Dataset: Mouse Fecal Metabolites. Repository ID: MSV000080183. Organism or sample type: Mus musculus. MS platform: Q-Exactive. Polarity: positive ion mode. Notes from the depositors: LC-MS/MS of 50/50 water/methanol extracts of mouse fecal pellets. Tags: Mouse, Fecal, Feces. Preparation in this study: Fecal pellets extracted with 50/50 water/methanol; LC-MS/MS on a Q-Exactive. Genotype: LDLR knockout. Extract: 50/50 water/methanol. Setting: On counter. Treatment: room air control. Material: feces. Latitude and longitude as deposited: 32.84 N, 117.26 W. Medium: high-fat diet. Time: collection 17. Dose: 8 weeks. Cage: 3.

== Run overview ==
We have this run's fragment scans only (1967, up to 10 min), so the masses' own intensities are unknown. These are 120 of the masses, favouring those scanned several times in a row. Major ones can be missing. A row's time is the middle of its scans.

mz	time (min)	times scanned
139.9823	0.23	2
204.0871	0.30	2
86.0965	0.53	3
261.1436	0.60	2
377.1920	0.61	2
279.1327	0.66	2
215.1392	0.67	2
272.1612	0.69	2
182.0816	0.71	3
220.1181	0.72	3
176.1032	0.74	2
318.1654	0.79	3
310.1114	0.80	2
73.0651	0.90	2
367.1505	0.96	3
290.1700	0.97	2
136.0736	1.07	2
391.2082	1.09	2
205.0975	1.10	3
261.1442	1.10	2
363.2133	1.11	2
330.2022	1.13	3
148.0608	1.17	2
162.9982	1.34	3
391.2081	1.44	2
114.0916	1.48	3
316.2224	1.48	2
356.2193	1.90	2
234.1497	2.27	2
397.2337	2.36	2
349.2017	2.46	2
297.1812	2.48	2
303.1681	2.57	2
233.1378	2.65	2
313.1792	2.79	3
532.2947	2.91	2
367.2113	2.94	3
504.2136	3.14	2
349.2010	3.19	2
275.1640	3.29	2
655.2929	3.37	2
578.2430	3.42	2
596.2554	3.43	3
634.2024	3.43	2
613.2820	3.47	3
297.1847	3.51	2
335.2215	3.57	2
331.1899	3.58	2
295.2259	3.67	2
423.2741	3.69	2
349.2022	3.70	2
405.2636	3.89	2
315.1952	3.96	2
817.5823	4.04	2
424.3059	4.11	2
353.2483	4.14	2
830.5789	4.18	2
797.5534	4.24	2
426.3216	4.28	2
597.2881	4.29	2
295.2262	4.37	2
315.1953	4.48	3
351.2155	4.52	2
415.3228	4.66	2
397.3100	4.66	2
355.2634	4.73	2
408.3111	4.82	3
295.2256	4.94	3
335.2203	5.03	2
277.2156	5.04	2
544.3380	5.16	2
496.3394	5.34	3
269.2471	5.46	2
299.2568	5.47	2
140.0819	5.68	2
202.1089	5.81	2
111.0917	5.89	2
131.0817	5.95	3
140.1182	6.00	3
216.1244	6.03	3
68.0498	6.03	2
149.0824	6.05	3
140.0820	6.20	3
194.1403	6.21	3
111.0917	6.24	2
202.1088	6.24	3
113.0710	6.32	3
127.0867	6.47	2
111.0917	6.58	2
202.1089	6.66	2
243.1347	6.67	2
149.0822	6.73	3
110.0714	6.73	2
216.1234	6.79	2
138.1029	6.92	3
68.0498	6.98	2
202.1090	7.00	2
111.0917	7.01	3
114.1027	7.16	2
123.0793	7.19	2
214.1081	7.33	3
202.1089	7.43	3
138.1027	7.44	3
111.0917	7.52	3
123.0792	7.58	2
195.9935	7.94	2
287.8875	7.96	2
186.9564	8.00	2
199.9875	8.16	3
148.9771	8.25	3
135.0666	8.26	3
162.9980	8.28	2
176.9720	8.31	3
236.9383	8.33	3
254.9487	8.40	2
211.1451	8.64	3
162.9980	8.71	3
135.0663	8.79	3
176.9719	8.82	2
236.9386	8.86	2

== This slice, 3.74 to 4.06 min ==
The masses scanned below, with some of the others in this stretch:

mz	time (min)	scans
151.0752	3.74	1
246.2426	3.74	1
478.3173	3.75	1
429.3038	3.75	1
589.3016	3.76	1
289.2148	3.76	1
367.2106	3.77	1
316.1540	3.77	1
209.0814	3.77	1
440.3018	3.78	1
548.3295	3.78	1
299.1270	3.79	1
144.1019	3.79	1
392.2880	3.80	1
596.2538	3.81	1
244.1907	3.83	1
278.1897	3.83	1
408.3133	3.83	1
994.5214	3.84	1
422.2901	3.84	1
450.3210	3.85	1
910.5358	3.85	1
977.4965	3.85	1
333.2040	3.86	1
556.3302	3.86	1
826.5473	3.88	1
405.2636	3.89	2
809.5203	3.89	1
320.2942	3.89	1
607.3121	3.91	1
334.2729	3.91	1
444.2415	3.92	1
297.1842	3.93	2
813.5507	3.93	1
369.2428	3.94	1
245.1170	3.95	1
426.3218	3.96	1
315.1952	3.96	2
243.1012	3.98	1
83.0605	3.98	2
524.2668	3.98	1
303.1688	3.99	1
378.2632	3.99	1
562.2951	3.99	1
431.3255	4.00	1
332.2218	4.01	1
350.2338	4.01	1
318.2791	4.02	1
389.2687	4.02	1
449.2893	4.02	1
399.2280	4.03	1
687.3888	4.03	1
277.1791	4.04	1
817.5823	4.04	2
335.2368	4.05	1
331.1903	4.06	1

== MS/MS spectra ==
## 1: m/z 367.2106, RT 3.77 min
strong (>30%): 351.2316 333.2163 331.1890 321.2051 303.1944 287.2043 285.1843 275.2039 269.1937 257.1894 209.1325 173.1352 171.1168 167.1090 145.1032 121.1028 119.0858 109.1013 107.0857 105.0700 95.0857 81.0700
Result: Likely formula C20H30O6 ([M+H]+, ion C20H31O6+).

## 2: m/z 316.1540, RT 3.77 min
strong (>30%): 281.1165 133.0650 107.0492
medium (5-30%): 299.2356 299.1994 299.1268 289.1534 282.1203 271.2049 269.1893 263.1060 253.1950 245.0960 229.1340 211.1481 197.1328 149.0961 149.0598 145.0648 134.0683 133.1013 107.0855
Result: C18H18O4, [M+NH4]+: Enterolactone or an isomer (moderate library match). O=C1OCC(Cc2cccc(O)c2)C1Cc1cccc(O)c1.
Peak formulas, by exact mass: 299.1268 = C18H19O4+; 281.1165 = C18H17O3+; 263.1060 = C18H15O2+; 245.0960 = C18H13O+; 149.0598 = C9H9O2+; 145.0648 = C10H9O+; 133.0650 = C9H9O+; 107.0492 = C7H7O+

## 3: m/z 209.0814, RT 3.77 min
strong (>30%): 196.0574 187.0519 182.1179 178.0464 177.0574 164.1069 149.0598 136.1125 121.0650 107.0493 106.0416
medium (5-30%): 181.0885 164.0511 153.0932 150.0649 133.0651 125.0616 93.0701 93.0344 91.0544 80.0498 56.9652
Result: Precursor loses C2H4O2 to 149.0598. Fragments with one fitting formula: 93.0701 C7H9+, 93.0344 C6H5O+, 91.0544 C7H7+, 80.0498 C5H6N+. Often a marker: 91.0544 (benzyl or tropylium); isomers are possible.

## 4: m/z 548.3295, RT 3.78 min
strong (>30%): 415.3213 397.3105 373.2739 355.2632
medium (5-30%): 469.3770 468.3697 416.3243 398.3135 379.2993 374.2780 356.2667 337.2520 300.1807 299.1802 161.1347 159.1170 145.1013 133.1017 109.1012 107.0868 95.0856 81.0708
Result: Ion formula probably C27H50NO8S+. (p = 0.64).
Peak formulas, by exact mass: 468.3697 = C27H50NO5+; 415.3213 = C24H47O3S+; 373.2739 = C24H37O3+; 355.2632 = C24H35O2+; 337.2520 = C24H33O+; 300.1807 = C15H26NO5+; 299.1802 = C23H23+; 159.1170 = C12H15+; 145.1013 = C11H13+; 133.1017 = C10H13+; 109.1012 = C8H13+; 107.0868 = C8H11+; 95.0856 = C7H11+; 81.0708 = C6H9+

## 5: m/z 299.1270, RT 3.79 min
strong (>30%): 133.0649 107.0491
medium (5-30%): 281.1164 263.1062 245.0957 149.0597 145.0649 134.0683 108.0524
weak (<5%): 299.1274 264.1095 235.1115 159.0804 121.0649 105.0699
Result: Comes out with scan 2, and the two masses fit one molecule, C18H18O4, as [M+NH4]+ there and [M+H]+ here. Neutral formula C18H18O4 ([M+H]+); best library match Enterolactone, SMILES c1ccc(O)cc1CC1COC(=O)C1Cc1cccc(O)c1. Belongs to Lignans, neolignans and related compounds / Furanoid lignans.
Peak formulas, by exact mass: 299.1274 = C18H19O4+ (precursor); 281.1164 = C18H17O3+; 263.1062 = C18H15O2+; 245.0957 = C18H13O+; 235.1115 = C17H15O+; 159.0804 = C11H11O+; 149.0597 = C9H9O2+; 145.0649 = C10H9O+; 133.0649 = C9H9O+; 121.0649 = C8H9O+; 107.0491 = C7H7O+; 105.0699 = C8H9+

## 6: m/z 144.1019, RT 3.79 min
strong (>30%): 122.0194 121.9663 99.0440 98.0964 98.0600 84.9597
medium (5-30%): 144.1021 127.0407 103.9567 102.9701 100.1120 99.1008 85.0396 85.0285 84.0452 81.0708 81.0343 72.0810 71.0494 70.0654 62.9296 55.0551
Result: The ion is C7H14NO2+. (p = 0.94).
Peak formulas, by exact mass: 144.1021 = C7H14NO2+ (precursor); 100.1120 = C6H14N+; 99.0440 = C5H7O2+; 98.0964 = C6H12N+; 98.0600 = C5H8NO+; 85.0285 = C4H5O2+; 84.0452 = C4H6NO+; 81.0708 = C6H9+; 81.0343 = C5H5O+; 72.0810 = C4H10N+; 71.0494 = C4H7O+; 70.0654 = C4H8N+; 55.0551 = C4H7+

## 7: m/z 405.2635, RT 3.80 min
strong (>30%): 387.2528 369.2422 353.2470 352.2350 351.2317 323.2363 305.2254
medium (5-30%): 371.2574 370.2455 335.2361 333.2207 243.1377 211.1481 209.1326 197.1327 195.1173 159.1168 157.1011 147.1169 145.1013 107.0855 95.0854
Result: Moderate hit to 3a-7,12-diketo-cholanic-acid, CC(CCC(=O)O)C1CCC2C3C(=O)CC4CC(O)CCC4(C)C3CC(=O)C12C; C24H36O5 as [M+H]+. The formula is firmer than the structure.
Peak formulas, by exact mass: 387.2528 = C24H35O4+; 369.2422 = C24H33O3+; 351.2317 = C24H31O2+; 323.2363 = C23H31O+; 305.2254 = C23H29+; 243.1377 = C16H19O2+; 211.1481 = C16H19+; 209.1326 = C16H17+; 197.1327 = C15H17+; 195.1173 = C15H15+; 159.1168 = C12H15+; 157.1011 = C12H13+; 147.1169 = C11H15+; 145.1013 = C11H13+; 107.0855 = C8H11+; 95.0854 = C7H11+

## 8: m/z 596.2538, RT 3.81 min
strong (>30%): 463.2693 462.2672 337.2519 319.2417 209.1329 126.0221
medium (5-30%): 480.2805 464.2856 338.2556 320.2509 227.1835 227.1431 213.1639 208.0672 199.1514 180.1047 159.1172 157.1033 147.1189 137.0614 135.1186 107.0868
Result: Tentatively 3-Sulfocholyltaurine, CC(CCC(=O)NCCS(=O)(=O)O)C1CCC2C3C(O)CC4CC(OS(=O)(=O)O)CCC4(C)C3CC(O)C12C or a related isomer (C26H45NO10S2, [M+H]+). (p = 0.52). Class: Steroids and steroid derivatives.
Candidates for C26H45NO10S2 [M+H]+, with the chance of each: 3-Sulfocholyltaurine, CC(CCC(=O)NCCS(=O)(=O)O)C1CCC2C3C(O)CC4CC(OS(=O)(=O)O)CCC4(C)C3CC(O)C12C: 0.23; CC(CCC(=O)NCCS(=O)(=O)O)C1CCC2C3C(OS(=O)(=O)O)CC4CC(O)CCC4(C)C3CC(O)C12C: 0.12; CC(CCC(=O)NCCS(=O)(=O)O)C1CCC2C3C(OS(=O)(=O)O)C(O)C4CC(O)CCC4(C)C3CCC12C: 0.04; none of these: 0.61
Peak formulas, by exact mass: 462.2672 = C22H40NO9+; 337.2519 = C24H33O+; 319.2417 = C24H31+; 227.1835 = C14H27S+; 227.1431 = C16H19O+; 213.1639 = C16H21+; 209.1329 = C16H17+; 199.1514 = C12H23S+; 180.1047 = C7H18NO2S+; 159.1172 = C12H15+; 126.0221 = C2H8NO3S+; 107.0868 = C8H11+

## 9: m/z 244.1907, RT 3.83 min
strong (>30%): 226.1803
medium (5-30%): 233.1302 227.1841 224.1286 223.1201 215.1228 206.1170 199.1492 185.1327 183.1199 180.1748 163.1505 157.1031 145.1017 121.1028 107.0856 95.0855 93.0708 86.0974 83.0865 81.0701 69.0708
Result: Likely formula C13H25NO3 ([M+H]+, ion C13H26NO3+). (p = 0.78).
Candidates for C13H25NO3 [M+H]+, with the chance of each: N-Undecanoylglycine, CCCCCCCCCCC(=O)NCC(=O)O: 0.24; none of these: 0.76
Peak formulas, by exact mass: 226.1803 = C13H24NO2+; 180.1748 = C12H22N+; 145.1017 = C11H13+; 107.0856 = C8H11+; 95.0855 = C7H11+; 93.0708 = C7H9+; 86.0974 = C5H12N+; 83.0865 = C6H11+; 81.0701 = C6H9+; 69.0708 = C5H9+

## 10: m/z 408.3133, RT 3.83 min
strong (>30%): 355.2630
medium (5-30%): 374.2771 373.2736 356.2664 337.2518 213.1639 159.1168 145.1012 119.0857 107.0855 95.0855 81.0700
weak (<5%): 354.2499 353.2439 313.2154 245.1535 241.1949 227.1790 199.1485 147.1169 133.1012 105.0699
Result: Tentatively 7alpha-hydroxy-3-oxo-5beta-cholan-24-oate, CC(CCC(=O)O)C1CCC2C3C(O)CC4CC(=O)CCC4(C)C3CCC12C or a related isomer (C24H38O4, [M+NH4]+). (p = 0.68). Class: Steroids and steroid derivatives.
Peak formulas, by exact mass: 373.2736 = C24H37O3+; 355.2630 = C24H35O2+; 337.2518 = C24H33O+; 213.1639 = C16H21+; 199.1485 = C15H19+; 159.1168 = C12H15+; 147.1169 = C11H15+; 145.1012 = C11H13+; 133.1012 = C10H13+; 119.0857 = C9H11+; 107.0855 = C8H11+; 105.0699 = C8H9+; 95.0855 = C7H11+; 81.0700 = C6H9+

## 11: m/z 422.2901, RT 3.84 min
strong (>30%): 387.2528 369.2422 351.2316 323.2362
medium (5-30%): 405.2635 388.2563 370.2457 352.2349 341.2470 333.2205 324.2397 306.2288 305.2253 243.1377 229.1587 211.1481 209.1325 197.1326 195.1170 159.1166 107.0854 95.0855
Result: Elutes with scan 7, and together they fit one molecule, C24H36O5, as [M+H]+ there and [M+NH4]+ here. Tentatively 3a-7,12-diketo-cholanic-acid, CC(CCC(=O)O)C1CCC2C3C(=O)CC4CC(O)CCC4(C)C3CC(=O)C12C or a related isomer (C24H36O5, [M+NH4]+). (p = 0.66).
Candidates for C24H36O5 [M+NH4]+, with the chance of each: 3a-7,12-diketo-cholanic-acid, CC(CCC(=O)O)C1CCC2C3C(=O)CC4CC(O)CCC4(C)C3CC(=O)C12C: 0.34; 3alpha-Hydroxy-1,7-dioxo-5beta-cholan-24-oic Acid, CC(CCC(=O)O)C1CCC2C3C(=O)CC4CC(O)CC(=O)C4(C)C3CCC12C: 0.05; CC(CCC(=O)O)C1CCC2C3CC(=O)C4CC(=O)CCC4(C)C3CC(O)C12C: 0.03; none of these: 0.58
Peak formulas, by exact mass: 405.2635 = C24H37O5+; 387.2528 = C24H35O4+; 369.2422 = C24H33O3+; 351.2316 = C24H31O2+; 341.2470 = C23H33O2+; 333.2205 = C24H29O+; 323.2362 = C23H31O+; 305.2253 = C23H29+; 229.1587 = C16H21O+; 211.1481 = C16H19+; 209.1325 = C16H17+; 197.1326 = C15H17+; 195.1170 = C15H15+; 159.1166 = C12H15+; 107.0854 = C8H11+; 95.0855 = C7H11+

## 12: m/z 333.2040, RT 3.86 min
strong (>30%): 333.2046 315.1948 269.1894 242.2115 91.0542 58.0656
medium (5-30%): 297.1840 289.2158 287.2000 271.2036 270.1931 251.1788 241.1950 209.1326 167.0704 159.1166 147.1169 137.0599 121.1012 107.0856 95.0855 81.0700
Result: Likely formula C20H28O4 ([M+H]+, ion C20H29O4+). (p = 0.83).
Peak formulas, by exact mass: 333.2046 = C20H29O4+ (precursor); 315.1948 = C20H27O3+; 297.1840 = C20H25O2+; 289.2158 = C19H29O2+; 287.2000 = C19H27O2+; 269.1894 = C19H25O+; 251.1788 = C19H23+; 241.1950 = C18H25+; 167.0704 = C9H11O3+; 159.1166 = C12H15+; 147.1169 = C11H15+; 137.0599 = C8H9O2+; 121.1012 = C9H13+; 107.0856 = C8H11+; 95.0855 = C7H11+; 91.0542 = C7H7+; 81.0700 = C6H9+

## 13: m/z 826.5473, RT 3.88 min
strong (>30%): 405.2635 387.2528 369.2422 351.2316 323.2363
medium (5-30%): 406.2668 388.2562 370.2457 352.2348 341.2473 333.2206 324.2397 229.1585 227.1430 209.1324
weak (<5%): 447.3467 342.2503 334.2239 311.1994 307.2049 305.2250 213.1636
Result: Appears at about the same time as scan 7, and the two masses fit one molecule, C24H36O5, as [M+H]+ there and [2M+NH4]+ here. That would make the ion C48H76NO10+.
Peak formulas, by exact mass: 447.3467 = C28H47O4+; 405.2635 = C24H37O5+; 387.2528 = C24H35O4+; 369.2422 = C24H33O3+; 351.2316 = C24H31O2+; 341.2473 = C23H33O2+; 333.2206 = C24H29O+; 323.2363 = C23H31O+; 311.1994 = C21H27O2+; 229.1585 = C16H21O+; 227.1430 = C16H19O+; 213.1636 = C16H21+; 209.1324 = C16H17+

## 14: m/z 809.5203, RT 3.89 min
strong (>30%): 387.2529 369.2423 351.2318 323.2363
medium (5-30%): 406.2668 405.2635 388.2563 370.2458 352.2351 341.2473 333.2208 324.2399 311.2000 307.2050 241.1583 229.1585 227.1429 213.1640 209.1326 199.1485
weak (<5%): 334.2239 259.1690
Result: Appears at about the same time as scan 7, and the two masses fit one molecule, C24H36O5, as [M+H]+ there and [2M+H]+ here. That would make the ion C48H73O10+.
Peak formulas, by exact mass: 405.2635 = C24H37O5+; 387.2529 = C24H35O4+; 369.2423 = C24H33O3+; 351.2318 = C24H31O2+; 341.2473 = C23H33O2+; 333.2208 = C24H29O+; 323.2363 = C23H31O+; 311.2000 = C21H27O2+; 307.2050 = C22H27O+; 259.1690 = C17H23O2+; 241.1583 = C17H21O+; 229.1585 = C16H21O+; 227.1429 = C16H19O+; 213.1640 = C16H21+; 209.1326 = C16H17+; 199.1485 = C15H19+

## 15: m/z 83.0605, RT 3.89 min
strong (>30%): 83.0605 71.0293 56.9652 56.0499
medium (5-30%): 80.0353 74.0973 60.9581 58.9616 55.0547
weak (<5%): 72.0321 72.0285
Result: The ion is C4H7N2+. This scan alone may not settle the call.

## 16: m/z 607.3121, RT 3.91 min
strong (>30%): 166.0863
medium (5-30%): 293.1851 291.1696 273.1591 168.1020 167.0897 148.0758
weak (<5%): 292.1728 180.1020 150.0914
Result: Ion formula probably C33H43N4O7+. (p = 0.88). Class: Tetrapyrroles and derivatives.
Peak formulas, by exact mass: 293.1851 = C16H25N2O3+; 291.1696 = C16H23N2O3+; 273.1591 = C16H21N2O2+; 168.1020 = C9H14NO2+; 166.0863 = C9H12NO2+; 148.0758 = C9H10NO+

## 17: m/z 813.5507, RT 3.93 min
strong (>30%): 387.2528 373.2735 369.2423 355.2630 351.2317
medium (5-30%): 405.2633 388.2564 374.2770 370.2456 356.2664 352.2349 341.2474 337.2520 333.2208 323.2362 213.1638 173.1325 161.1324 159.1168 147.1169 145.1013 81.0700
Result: Ion formula probably C48H77O10+. (p = 0.79).
Peak formulas, by exact mass: 405.2633 = C24H37O5+; 387.2528 = C24H35O4+; 373.2735 = C24H37O3+; 369.2423 = C24H33O3+; 355.2630 = C24H35O2+; 351.2317 = C24H31O2+; 341.2474 = C23H33O2+; 337.2520 = C24H33O+; 333.2208 = C24H29O+; 323.2362 = C23H31O+; 213.1638 = C16H21+; 173.1325 = C13H17+; 161.1324 = C12H17+; 159.1168 = C12H15+; 147.1169 = C11H15+; 145.1013 = C11H13+; 81.0700 = C6H9+

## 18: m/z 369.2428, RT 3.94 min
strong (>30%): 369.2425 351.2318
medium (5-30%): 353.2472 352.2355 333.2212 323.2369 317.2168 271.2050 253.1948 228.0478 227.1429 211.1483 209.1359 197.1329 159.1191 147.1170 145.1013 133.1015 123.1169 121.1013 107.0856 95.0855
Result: Appears at about the same time as scan 7, and the two masses fit one molecule, C24H36O5, as [M+H]+ there and [M+H-2H2O]+ here. The ion is then C24H33O3+.
Peak formulas, by exact mass: 369.2425 = C24H33O3+ (precursor); 351.2318 = C24H31O2+; 333.2212 = C24H29O+; 323.2369 = C23H31O+; 271.2050 = C19H27O+; 253.1948 = C19H25+; 227.1429 = C16H19O+; 211.1483 = C16H19+; 197.1329 = C15H17+; 147.1170 = C11H15+; 145.1013 = C11H13+; 133.1015 = C10H13+; 123.1169 = C9H15+; 121.1013 = C9H13+; 107.0856 = C8H11+; 95.0855 = C7H11+

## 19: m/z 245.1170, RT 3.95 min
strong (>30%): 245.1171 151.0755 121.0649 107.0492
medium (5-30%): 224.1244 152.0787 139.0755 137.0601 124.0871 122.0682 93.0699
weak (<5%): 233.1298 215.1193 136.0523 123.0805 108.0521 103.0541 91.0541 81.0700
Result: [M+H]+ of C15H16O3; probably Batatasin IV, COc1cc(O)cc(CCc2ccccc2O)c1 or a near isomer. (p = 0.85). Class: Stilbenes.
Candidates for C15H16O3 [M+H]+, with the chance of each: Batatasin IV, COc1cc(O)cc(CCc2ccccc2O)c1: 0.42; COc1cc(O)cc(CCc2ccc(O)cc2)c1: 0.23; batatasin III, COc1cc(O)cc(CCc2cccc(O)c2)c1: 0.09; none of these: 0.26
Peak formulas, by exact mass: 245.1171 = C15H17O3+ (precursor); 151.0755 = C9H11O2+; 139.0755 = C8H11O2+; 137.0601 = C8H9O2+; 121.0649 = C8H9O+; 107.0492 = C7H7O+; 93.0699 = C7H9+; 91.0541 = C7H7+

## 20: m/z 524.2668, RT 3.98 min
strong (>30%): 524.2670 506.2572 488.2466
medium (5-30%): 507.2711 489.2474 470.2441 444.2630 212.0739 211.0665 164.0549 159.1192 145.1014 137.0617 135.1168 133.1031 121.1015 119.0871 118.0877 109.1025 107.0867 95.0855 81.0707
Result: The ion is C27H42NO7S+. (p = 0.96).
Peak formulas, by exact mass: 524.2670 = C27H42NO7S+ (precursor); 506.2572 = C27H40NO6S+; 488.2466 = C27H38NO5S+; 212.0739 = C10H14NO2S+; 211.0665 = C10H13NO2S+•; 164.0549 = C5H10NO5+; 159.1192 = C9H19S+; 145.1014 = C11H13+; 135.1168 = C10H15+; 121.1015 = C9H13+; 107.0867 = C8H11+; 95.0855 = C7H11+; 81.0707 = C6H9+

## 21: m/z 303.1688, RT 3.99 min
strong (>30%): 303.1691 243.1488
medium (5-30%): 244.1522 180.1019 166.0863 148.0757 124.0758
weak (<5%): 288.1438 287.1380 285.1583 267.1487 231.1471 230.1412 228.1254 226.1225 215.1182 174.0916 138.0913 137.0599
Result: Tentatively CCC1=C(C)C(=O)NC1=Cc1[nH]c(C)c(CCC(=O)O)c1C or a related isomer (C17H22N2O3, [M+H]+). (p = 0.52).
Candidates for C17H22N2O3 [M+H]+, with the chance of each: CCC1=C(C)C(=O)NC1=Cc1[nH]c(C)c(CCC(=O)O)c1C: 0.29; CCC1=C(CC)C(=Cc2[nH]cc(CCC(=O)O)c2C)NC1=O: 0.05; CCC1=C(C)C(=O)NC1=Cc1cc(C)c(CCCC(=O)O)[nH]1: 0.04; none of these: 0.62
Peak formulas, by exact mass: 303.1691 = C17H23N2O3+ (precursor); 285.1583 = C17H21N2O2+; 243.1488 = C15H19N2O+; 180.1019 = C10H14NO2+; 166.0863 = C9H12NO2+; 148.0757 = C9H10NO+; 124.0758 = C7H10NO+

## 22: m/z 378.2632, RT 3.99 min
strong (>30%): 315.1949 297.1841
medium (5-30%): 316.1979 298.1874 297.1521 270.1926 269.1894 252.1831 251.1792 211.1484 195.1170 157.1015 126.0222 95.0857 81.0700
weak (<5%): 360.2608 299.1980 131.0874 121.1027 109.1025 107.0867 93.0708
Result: Likely formula C22H32O4 ([M+NH4]+, ion C22H36NO4+). (p = 0.88).
Peak formulas, by exact mass: 315.1949 = C20H27O3+; 297.1841 = C20H25O2+; 269.1894 = C19H25O+; 251.1792 = C19H23+; 195.1170 = C15H15+; 157.1015 = C12H13+; 95.0857 = C7H11+; 93.0708 = C7H9+; 81.0700 = C6H9+

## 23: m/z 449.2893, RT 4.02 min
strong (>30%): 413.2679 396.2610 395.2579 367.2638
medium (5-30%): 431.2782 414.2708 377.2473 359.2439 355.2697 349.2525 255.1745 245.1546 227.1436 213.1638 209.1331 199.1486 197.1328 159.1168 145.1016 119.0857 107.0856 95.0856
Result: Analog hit: 3a-7,12-diketo-cholanic-acid | CC(CCC(=O)O)C1CCC2C3C(=O)CC4CC(O)CCC4(C)C3CC(=O)C12C | [M+H]+ | delta +44.0262 | +C2H4O. So [M+H]+ of C26H40O6. The scaffold is a hypothesis.
Peak formulas, by exact mass: 431.2782 = C26H39O5+; 413.2679 = C26H37O4+; 395.2579 = C26H35O3+; 377.2473 = C26H33O2+; 367.2638 = C25H35O2+; 349.2525 = C25H33O+; 255.1745 = C18H23O+; 227.1436 = C16H19O+; 209.1331 = C16H17+; 199.1486 = C15H19+; 197.1328 = C15H17+; 159.1168 = C12H15+; 145.1016 = C11H13+; 119.0857 = C9H11+; 107.0856 = C8H11+; 95.0856 = C7H11+

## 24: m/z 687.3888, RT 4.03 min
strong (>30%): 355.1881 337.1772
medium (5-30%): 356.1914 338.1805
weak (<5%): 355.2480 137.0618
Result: The ion is C40H56NaO8+. (p = 0.96).
Peak formulas, by exact mass: 337.1772 = C20H26NaO3+

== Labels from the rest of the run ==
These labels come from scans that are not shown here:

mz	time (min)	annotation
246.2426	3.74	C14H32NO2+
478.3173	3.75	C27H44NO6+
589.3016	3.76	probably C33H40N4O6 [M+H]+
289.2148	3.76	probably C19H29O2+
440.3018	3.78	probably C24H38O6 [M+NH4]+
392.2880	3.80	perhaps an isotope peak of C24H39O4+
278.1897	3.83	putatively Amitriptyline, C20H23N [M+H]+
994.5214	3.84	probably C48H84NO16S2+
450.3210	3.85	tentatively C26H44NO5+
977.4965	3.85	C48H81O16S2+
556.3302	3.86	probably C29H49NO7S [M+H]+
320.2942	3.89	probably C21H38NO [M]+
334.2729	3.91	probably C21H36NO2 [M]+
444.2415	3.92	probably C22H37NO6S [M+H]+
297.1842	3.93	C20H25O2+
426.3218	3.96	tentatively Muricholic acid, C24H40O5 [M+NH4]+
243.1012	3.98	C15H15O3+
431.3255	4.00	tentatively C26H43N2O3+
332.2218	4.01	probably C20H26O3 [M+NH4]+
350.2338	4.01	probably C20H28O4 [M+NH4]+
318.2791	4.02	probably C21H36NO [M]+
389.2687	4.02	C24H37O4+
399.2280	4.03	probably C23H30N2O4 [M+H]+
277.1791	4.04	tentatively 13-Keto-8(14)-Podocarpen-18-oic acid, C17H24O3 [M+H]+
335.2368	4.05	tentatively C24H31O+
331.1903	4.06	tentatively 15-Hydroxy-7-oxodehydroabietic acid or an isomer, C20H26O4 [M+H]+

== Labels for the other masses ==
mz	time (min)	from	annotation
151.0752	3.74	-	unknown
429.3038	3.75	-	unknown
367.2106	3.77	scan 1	probably C20H30O6 [M+H]+
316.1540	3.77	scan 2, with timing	probably [M+NH4]+ of the molecule that gives 299.1270 (putatively Enterolactone)
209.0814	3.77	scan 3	unknown
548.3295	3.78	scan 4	tentatively C27H50NO8S+
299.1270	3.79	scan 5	putatively Enterolactone, C18H18O4 [M+H]+
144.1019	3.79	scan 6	C7H14NO2+
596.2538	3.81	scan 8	tentatively 3-Sulfocholyltaurine or an isomer, C26H45NO10S2 [M+H]+
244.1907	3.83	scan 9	probably C13H25NO3 [M+H]+
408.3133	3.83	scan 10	tentatively 7alpha-hydroxy-3-oxo-5beta-cholan-24-oate or an isomer, C24H38O4 [M+NH4]+
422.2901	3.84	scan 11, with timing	probably [M+NH4]+ of the molecule that gives 405.2636 (tentatively 3a-7,12-diketo-cholanic-acid or an isomer)
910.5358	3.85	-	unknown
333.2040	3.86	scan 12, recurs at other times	probably C20H28O4 [M+H]+ (perhaps background, or a peak's tail)
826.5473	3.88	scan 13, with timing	probably [2M+NH4]+ of the molecule that gives 405.2636 (tentatively 3a-7,12-diketo-cholanic-acid or an isomer)
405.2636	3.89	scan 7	tentatively 3a-7,12-diketo-cholanic-acid or an isomer, C24H36O5 [M+H]+
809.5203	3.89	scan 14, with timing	probably [2M+H]+ of the molecule that gives 405.2636 (tentatively 3a-7,12-diketo-cholanic-acid or an isomer)
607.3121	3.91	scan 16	tentatively C33H43N4O7+
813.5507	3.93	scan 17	tentatively C48H77O10+
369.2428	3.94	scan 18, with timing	probably [M+H-2H2O]+ of the molecule that gives 405.2636 (tentatively 3a-7,12-diketo-cholanic-acid or an isomer)
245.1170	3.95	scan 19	likely Batatasin IV or an isomer, C15H16O3 [M+H]+
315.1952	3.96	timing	probably [M+H-H2O]+ of the molecule that gives 350.2338 (C20H28O4)
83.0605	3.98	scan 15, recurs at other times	probably C4H7N2+ (perhaps background, or a peak's tail)
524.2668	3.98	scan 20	C27H42NO7S+
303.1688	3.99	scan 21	tentatively CCC1=C(C)C(=O)NC1=Cc1[nH]c(C)c(CCC(=O)O)c1C or an isomer, C17H22N2O3 [M+H]+
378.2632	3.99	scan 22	probably C22H32O4 [M+NH4]+
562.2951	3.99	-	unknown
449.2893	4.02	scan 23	probably C26H40O6 [M+H]+
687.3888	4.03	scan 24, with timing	probably [2M+Na]+ of the molecule that gives 350.2338 (C20H28O4)
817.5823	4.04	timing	probably [2M+H]+ of the molecule that gives 426.3218 (tentatively Muricholic acid)

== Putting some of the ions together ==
- At 3.79 min, 2 masses probably come from one molecule, putatively Enterolactone (C18H18O4): 299.1270 [M+H]+ and 316.1540 [M+NH4]+.
- At 3.89 min, 5 masses probably come from one molecule, tentatively 3a-7,12-diketo-cholanic-acid or an isomer (C24H36O5): 405.2636 [M+H]+, 422.2901 [M+NH4]+, 369.2428 [M+H-2H2O]+, 809.5203 [2M+H]+ and 826.5473 [2M+NH4]+.
- At 3.96 min, 2 masses probably come from one molecule, tentatively Muricholic acid (C24H40O5): 426.3218 [M+NH4]+ and 817.5823 [2M+H]+.
- At 4.01 min, 3 masses probably come from one molecule, C20H28O4: 350.2338 [M+NH4]+, 315.1952 [M+H-H2O]+ and 687.3888 [2M+Na]+.